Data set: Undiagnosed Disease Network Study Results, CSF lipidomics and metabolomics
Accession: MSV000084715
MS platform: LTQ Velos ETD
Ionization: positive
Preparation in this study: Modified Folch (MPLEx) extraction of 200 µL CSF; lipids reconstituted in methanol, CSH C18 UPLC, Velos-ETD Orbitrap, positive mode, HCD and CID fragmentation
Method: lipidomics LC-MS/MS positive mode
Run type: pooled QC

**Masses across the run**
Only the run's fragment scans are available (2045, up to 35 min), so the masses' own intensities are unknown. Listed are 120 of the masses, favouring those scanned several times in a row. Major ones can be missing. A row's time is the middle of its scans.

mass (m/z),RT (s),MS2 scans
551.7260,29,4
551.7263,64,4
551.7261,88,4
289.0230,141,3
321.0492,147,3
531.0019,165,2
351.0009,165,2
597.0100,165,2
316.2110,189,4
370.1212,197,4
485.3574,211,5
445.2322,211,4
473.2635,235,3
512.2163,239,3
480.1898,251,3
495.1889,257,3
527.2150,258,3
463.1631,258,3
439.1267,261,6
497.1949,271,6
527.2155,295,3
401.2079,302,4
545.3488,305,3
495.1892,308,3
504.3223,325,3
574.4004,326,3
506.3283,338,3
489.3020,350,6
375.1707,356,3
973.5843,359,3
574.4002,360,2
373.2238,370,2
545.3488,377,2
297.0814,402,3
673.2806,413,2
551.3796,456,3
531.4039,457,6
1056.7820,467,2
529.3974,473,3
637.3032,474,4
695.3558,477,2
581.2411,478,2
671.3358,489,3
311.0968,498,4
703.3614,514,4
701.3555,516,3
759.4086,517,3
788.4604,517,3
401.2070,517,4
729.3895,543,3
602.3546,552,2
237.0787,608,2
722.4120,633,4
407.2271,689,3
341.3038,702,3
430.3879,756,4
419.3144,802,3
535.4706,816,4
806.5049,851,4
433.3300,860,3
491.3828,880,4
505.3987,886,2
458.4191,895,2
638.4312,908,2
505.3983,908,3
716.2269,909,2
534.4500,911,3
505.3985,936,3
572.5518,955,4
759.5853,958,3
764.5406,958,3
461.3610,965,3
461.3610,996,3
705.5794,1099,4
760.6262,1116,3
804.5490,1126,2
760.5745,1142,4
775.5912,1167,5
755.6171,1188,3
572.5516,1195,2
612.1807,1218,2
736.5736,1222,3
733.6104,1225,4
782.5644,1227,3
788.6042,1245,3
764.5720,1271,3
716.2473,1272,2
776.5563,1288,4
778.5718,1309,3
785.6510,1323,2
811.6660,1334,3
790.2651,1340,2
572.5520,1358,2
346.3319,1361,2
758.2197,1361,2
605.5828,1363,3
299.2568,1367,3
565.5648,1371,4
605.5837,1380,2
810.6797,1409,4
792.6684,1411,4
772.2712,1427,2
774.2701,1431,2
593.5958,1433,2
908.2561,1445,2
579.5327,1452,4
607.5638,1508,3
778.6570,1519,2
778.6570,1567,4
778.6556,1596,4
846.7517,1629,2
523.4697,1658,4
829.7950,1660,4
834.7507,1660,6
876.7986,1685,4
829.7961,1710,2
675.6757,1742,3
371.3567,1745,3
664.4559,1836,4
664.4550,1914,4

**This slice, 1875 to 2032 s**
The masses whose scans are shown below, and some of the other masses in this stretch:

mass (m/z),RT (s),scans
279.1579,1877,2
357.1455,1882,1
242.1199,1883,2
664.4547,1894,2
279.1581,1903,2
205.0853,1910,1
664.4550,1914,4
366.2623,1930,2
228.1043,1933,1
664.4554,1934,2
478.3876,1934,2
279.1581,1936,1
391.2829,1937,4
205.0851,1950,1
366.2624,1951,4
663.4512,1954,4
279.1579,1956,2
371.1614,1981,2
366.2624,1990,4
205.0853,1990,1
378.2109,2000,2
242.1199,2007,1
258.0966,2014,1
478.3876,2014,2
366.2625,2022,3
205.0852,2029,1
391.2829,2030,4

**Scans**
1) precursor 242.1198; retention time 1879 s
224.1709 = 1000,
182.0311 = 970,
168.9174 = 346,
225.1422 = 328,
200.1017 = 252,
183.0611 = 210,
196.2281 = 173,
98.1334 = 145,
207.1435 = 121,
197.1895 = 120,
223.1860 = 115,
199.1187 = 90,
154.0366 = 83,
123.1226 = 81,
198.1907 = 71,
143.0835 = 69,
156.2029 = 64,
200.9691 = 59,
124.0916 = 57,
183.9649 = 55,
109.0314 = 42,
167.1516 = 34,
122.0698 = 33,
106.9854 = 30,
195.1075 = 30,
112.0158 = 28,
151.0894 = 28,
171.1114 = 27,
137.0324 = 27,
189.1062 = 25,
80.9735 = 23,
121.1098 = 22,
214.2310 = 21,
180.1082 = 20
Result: Ion formula probably C12H20NO2S+. This scan alone may not settle the call. Much of the strong signal is not assigned to this ion.

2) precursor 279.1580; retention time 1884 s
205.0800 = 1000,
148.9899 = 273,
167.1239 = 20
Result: Ion formula C16H23O4+; adduct and structure open. This scan alone may not settle the call. Much of the strong signal is not assigned to this ion.

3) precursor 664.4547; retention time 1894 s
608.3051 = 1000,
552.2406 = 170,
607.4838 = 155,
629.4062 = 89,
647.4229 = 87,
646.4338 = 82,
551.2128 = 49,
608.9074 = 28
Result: Ion formula probably C42H64O4P+. What was isolated is the M+1 isotope of that ion.

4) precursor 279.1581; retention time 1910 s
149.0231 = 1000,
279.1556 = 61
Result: Ion C16H23O4+, likely [M+H]+ of C16H22O4; structure open. Likely class: Benzene and substituted derivatives.
Candidates for C16H22O4 [M+H]+, with the chance of each:
  Dibutyl phthalate, CCCCOC(=O)c1ccccc1C(=O)OCCCC 27%
  Octyl hydrogen phthalate, CCCCCCCCOC(=O)c1ccccc1C(=O)O 6%
  Diisobutyl phthalate, CC(C)COC(=O)c1ccccc1C(=O)OCC(C)C 6%
  none of these 61%
Fragment ions:
  149.0231: C8H5O3+ (loss of C8H18O)
  279.1556: precursor

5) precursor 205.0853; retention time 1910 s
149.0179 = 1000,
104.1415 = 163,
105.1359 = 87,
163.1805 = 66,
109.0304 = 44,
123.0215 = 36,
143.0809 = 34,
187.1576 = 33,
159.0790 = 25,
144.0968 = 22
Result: Ion formula probably C12H13O3+. This scan alone may not settle the call. Much of the strong signal is not assigned to this ion.

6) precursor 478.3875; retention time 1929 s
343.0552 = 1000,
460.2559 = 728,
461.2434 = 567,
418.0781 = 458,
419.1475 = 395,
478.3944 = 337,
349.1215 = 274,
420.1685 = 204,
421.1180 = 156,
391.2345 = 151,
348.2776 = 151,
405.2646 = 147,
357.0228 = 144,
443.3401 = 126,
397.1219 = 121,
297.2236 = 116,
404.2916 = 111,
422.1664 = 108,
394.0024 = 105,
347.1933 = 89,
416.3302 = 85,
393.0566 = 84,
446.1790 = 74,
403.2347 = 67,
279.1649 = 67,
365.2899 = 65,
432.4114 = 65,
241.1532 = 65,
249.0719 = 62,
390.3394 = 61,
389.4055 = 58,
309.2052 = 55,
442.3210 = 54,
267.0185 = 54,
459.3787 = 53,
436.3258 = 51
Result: Ion formula probably C29H52NO4+. This scan alone may not settle the call. Much of the strong signal is not assigned to this ion.

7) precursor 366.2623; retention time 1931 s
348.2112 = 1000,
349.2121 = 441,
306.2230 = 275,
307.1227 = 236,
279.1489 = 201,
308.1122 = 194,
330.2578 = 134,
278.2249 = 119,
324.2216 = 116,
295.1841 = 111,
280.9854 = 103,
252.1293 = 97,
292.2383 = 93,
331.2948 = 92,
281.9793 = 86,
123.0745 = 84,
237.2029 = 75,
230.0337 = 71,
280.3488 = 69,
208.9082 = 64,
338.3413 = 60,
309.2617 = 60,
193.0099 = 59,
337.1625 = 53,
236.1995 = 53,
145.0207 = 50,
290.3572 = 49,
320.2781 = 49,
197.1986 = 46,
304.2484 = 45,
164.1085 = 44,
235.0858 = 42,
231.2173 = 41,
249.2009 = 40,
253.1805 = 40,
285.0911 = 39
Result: Ion formula probably C21H36NO4+. This scan alone may not settle the call. Much of the strong signal is not assigned to this ion.

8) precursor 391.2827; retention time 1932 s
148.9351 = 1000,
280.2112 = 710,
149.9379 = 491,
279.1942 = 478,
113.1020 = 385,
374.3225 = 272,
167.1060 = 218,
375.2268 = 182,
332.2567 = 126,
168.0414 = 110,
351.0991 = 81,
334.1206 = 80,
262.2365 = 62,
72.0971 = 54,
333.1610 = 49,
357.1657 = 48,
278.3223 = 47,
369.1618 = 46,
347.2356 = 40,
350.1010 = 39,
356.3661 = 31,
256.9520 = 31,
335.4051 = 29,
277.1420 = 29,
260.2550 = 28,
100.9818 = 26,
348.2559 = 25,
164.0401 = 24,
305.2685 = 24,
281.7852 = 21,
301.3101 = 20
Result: Ion formula probably C24H39O4+. Much of the strong signal is not assigned to this ion.

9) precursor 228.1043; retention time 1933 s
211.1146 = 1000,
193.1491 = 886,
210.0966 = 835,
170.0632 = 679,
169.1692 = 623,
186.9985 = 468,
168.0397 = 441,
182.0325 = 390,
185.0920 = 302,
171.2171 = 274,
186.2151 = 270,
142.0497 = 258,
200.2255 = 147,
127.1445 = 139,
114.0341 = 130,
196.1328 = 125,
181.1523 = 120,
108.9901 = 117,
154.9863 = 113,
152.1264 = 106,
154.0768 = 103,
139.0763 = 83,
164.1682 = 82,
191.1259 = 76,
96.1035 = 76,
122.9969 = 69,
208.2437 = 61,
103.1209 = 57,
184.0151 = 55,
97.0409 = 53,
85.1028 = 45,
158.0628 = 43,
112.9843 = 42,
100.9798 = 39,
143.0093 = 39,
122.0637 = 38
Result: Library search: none. Formula: undetermined.

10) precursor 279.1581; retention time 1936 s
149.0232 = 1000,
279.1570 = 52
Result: Ion C16H23O4+, likely [M+H]+ of C16H22O4; structure open. Likely class: Benzene and substituted derivatives.
Candidates for C16H22O4 [M+H]+, with the chance of each:
  Dibutyl phthalate, CCCCOC(=O)c1ccccc1C(=O)OCCCC 27%
  Octyl hydrogen phthalate, CCCCCCCCOC(=O)c1ccccc1C(=O)O 7%
  Diisobutyl phthalate, CC(C)COC(=O)c1ccccc1C(=O)OCC(C)C 7%
  none of these 59%
Fragment ions:
  149.0232: C8H5O3+ (loss of C8H18O)
  279.1570: precursor

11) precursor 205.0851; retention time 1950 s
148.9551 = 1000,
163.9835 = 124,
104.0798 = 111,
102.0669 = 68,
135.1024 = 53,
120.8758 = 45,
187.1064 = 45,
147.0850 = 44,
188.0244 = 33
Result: Ion formula C12H13O3+; adduct and structure open. This scan alone may not settle the call. Much of the strong signal is not assigned to this ion.

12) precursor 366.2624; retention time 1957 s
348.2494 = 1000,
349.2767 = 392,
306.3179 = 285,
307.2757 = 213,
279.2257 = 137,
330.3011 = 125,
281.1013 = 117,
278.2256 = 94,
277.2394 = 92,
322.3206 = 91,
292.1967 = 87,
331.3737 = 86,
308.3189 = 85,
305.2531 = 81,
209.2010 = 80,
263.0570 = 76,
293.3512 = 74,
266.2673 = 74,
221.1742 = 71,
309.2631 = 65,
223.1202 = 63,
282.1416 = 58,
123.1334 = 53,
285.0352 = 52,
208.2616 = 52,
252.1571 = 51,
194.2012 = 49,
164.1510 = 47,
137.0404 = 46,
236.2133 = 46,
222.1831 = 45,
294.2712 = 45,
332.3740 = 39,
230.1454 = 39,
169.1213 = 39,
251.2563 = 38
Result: Ion formula probably C21H36NO4+. Much of the strong signal is not assigned to this ion.

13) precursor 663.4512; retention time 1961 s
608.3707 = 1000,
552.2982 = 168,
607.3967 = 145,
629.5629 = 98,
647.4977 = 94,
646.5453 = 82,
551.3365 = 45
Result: Ion formula C42H64O4P+; adduct and structure open. This scan alone may not settle the call. Much of the strong signal is not assigned to this ion.

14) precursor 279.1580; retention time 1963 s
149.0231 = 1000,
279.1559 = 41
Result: Ion C16H23O4+, likely [M+H]+ of C16H22O4; structure open. Likely class: Benzene and substituted derivatives.
Candidates for C16H22O4 [M+H]+, with the chance of each:
  Dibutyl phthalate, CCCCOC(=O)c1ccccc1C(=O)OCCCC 27%
  Diisobutyl phthalate, CC(C)COC(=O)c1ccccc1C(=O)OCC(C)C 6%
  Octyl hydrogen phthalate, CCCCCCCCOC(=O)c1ccccc1C(=O)O 6%
  none of these 61%
Fragment ions:
  149.0231: C8H5O3+ (loss of C8H18O)
  279.1559: precursor

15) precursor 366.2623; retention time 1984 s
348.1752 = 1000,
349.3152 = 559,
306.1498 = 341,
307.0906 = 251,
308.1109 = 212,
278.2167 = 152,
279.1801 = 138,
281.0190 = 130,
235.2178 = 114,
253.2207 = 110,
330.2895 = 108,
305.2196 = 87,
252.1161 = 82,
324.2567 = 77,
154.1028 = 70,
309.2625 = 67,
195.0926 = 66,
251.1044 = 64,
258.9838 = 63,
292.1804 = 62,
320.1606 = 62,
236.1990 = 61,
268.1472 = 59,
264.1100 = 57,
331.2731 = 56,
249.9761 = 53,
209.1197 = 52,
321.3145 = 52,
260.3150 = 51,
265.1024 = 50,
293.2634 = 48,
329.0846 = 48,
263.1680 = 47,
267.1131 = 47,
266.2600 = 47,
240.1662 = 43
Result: Ion formula probably C21H36NO4+. This scan alone may not settle the call. Much of the strong signal is not assigned to this ion.

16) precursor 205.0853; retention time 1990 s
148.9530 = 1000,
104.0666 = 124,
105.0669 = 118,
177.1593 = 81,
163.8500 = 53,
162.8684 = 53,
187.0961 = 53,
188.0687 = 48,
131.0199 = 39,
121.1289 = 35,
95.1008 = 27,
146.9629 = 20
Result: Ion formula probably C12H13O3+. This scan alone may not settle the call. Much of the strong signal is not assigned to this ion.

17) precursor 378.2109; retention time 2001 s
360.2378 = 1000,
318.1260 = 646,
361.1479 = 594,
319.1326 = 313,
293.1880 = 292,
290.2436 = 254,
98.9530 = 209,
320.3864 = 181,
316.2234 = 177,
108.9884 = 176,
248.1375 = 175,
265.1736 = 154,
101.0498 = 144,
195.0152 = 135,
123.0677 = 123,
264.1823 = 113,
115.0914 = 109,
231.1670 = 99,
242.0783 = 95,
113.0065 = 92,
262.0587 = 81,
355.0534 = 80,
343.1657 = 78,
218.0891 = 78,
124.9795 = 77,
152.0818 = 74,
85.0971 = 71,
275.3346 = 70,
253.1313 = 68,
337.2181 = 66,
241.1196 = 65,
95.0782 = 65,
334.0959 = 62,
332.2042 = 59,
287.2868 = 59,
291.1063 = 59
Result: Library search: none. Formula: undetermined. Fragments with one fitting formula: 152.0818 C7H10N3O+.

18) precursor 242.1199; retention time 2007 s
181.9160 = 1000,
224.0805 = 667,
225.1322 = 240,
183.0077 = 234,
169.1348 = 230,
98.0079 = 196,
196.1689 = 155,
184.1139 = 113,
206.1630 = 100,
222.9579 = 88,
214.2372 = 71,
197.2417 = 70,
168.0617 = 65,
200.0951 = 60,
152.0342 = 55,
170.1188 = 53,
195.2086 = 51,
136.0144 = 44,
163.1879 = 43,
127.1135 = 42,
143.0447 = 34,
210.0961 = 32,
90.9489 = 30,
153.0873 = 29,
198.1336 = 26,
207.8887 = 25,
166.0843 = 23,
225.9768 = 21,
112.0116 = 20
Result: Ion formula probably C12H20NO2S+. This scan alone may not settle the call. Much of the strong signal is not assigned to this ion.

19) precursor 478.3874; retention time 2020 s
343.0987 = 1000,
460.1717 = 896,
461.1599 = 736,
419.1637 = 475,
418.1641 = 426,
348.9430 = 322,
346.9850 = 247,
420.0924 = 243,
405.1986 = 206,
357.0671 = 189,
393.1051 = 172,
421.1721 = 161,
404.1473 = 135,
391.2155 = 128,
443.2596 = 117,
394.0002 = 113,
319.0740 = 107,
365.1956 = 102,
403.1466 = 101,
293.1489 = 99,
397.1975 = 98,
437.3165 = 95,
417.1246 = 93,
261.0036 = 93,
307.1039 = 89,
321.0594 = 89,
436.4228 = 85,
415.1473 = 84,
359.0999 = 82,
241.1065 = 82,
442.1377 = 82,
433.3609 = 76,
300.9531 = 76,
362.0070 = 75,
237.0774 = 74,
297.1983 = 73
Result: Ion formula probably C29H52NO4+. Much of the strong signal is not assigned to this ion.

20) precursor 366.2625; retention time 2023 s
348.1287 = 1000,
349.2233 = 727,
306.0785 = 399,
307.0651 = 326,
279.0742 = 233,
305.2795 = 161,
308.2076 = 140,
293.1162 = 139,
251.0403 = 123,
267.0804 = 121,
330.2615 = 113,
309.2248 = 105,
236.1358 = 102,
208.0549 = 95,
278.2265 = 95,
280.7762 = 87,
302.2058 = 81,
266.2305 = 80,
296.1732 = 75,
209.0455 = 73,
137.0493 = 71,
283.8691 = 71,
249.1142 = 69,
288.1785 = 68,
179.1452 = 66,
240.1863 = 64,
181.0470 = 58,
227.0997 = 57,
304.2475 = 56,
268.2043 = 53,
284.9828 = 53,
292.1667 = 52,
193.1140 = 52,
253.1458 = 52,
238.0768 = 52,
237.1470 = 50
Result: Ion formula probably C21H36NO4+. This scan alone may not settle the call. Much of the strong signal is not assigned to this ion.

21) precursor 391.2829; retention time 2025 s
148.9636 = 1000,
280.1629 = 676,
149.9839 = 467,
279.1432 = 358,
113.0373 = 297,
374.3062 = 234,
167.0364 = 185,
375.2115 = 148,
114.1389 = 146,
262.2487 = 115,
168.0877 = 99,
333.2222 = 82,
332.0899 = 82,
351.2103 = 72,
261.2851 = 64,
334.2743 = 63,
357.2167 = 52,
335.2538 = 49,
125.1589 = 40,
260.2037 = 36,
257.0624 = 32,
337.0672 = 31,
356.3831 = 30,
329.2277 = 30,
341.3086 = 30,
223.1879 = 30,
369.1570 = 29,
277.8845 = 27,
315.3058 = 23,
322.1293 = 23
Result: Ion formula probably C24H39O4+. Much of the strong signal is not assigned to this ion.

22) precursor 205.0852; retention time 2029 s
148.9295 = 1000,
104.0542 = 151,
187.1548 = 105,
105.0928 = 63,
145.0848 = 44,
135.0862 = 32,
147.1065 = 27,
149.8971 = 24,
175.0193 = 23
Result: Ion formula probably C12H13O3+. This scan alone may not settle the call. Much of the strong signal is not assigned to this ion.

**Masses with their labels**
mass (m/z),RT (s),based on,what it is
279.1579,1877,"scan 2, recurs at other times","probably C16H23O4+ (the spectrum may be mixed) (perhaps background, or a peak's tail)"
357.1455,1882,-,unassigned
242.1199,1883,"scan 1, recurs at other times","tentatively C12H20NO2S+ (the spectrum may be mixed) (perhaps background, or a peak's tail)"
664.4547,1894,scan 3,perhaps an isotope peak of C42H64O4P+
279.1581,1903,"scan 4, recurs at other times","probably C16H22O4 [M+H]+ (perhaps background, or a peak's tail)"
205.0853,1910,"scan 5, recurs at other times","tentatively C12H13O3+ (the spectrum may be mixed) (perhaps background, or a peak's tail)"
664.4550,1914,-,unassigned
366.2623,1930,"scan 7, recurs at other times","tentatively C21H36NO4+ (the spectrum may be mixed) (perhaps background, or a peak's tail)"
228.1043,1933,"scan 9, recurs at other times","unassigned (perhaps background, or a peak's tail)"
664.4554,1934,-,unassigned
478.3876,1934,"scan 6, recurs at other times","tentatively C29H52NO4+ (the spectrum may be mixed) (perhaps background, or a peak's tail)"
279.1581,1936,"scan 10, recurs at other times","probably C16H22O4 [M+H]+ (perhaps background, or a peak's tail)"
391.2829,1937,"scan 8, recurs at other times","tentatively C24H39O4+ (the spectrum may be mixed) (perhaps background, or a peak's tail)"
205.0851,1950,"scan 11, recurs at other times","probably C12H13O3+ (the spectrum may be mixed) (perhaps background, or a peak's tail)"
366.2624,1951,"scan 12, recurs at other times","tentatively C21H36NO4+ (the spectrum may be mixed) (perhaps background, or a peak's tail)"
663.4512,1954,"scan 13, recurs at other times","probably C42H64O4P+ (the spectrum may be mixed) (perhaps background, or a peak's tail)"
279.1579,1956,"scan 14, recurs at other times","probably C16H22O4 [M+H]+ (perhaps background, or a peak's tail)"
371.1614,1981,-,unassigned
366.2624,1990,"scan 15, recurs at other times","tentatively C21H36NO4+ (the spectrum may be mixed) (perhaps background, or a peak's tail)"
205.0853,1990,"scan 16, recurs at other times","tentatively C12H13O3+ (the spectrum may be mixed) (perhaps background, or a peak's tail)"
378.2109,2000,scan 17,unassigned
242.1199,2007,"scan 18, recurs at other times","tentatively C12H20NO2S+ (the spectrum may be mixed) (perhaps background, or a peak's tail)"
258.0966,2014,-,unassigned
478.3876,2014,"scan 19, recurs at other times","tentatively C29H52NO4+ (the spectrum may be mixed) (perhaps background, or a peak's tail)"
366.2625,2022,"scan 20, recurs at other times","tentatively C21H36NO4+ (the spectrum may be mixed) (perhaps background, or a peak's tail)"
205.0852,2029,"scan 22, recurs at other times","tentatively C12H13O3+ (the spectrum may be mixed) (perhaps background, or a peak's tail)"
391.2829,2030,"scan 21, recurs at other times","tentatively C24H39O4+ (the spectrum may be mixed) (perhaps background, or a peak's tail)"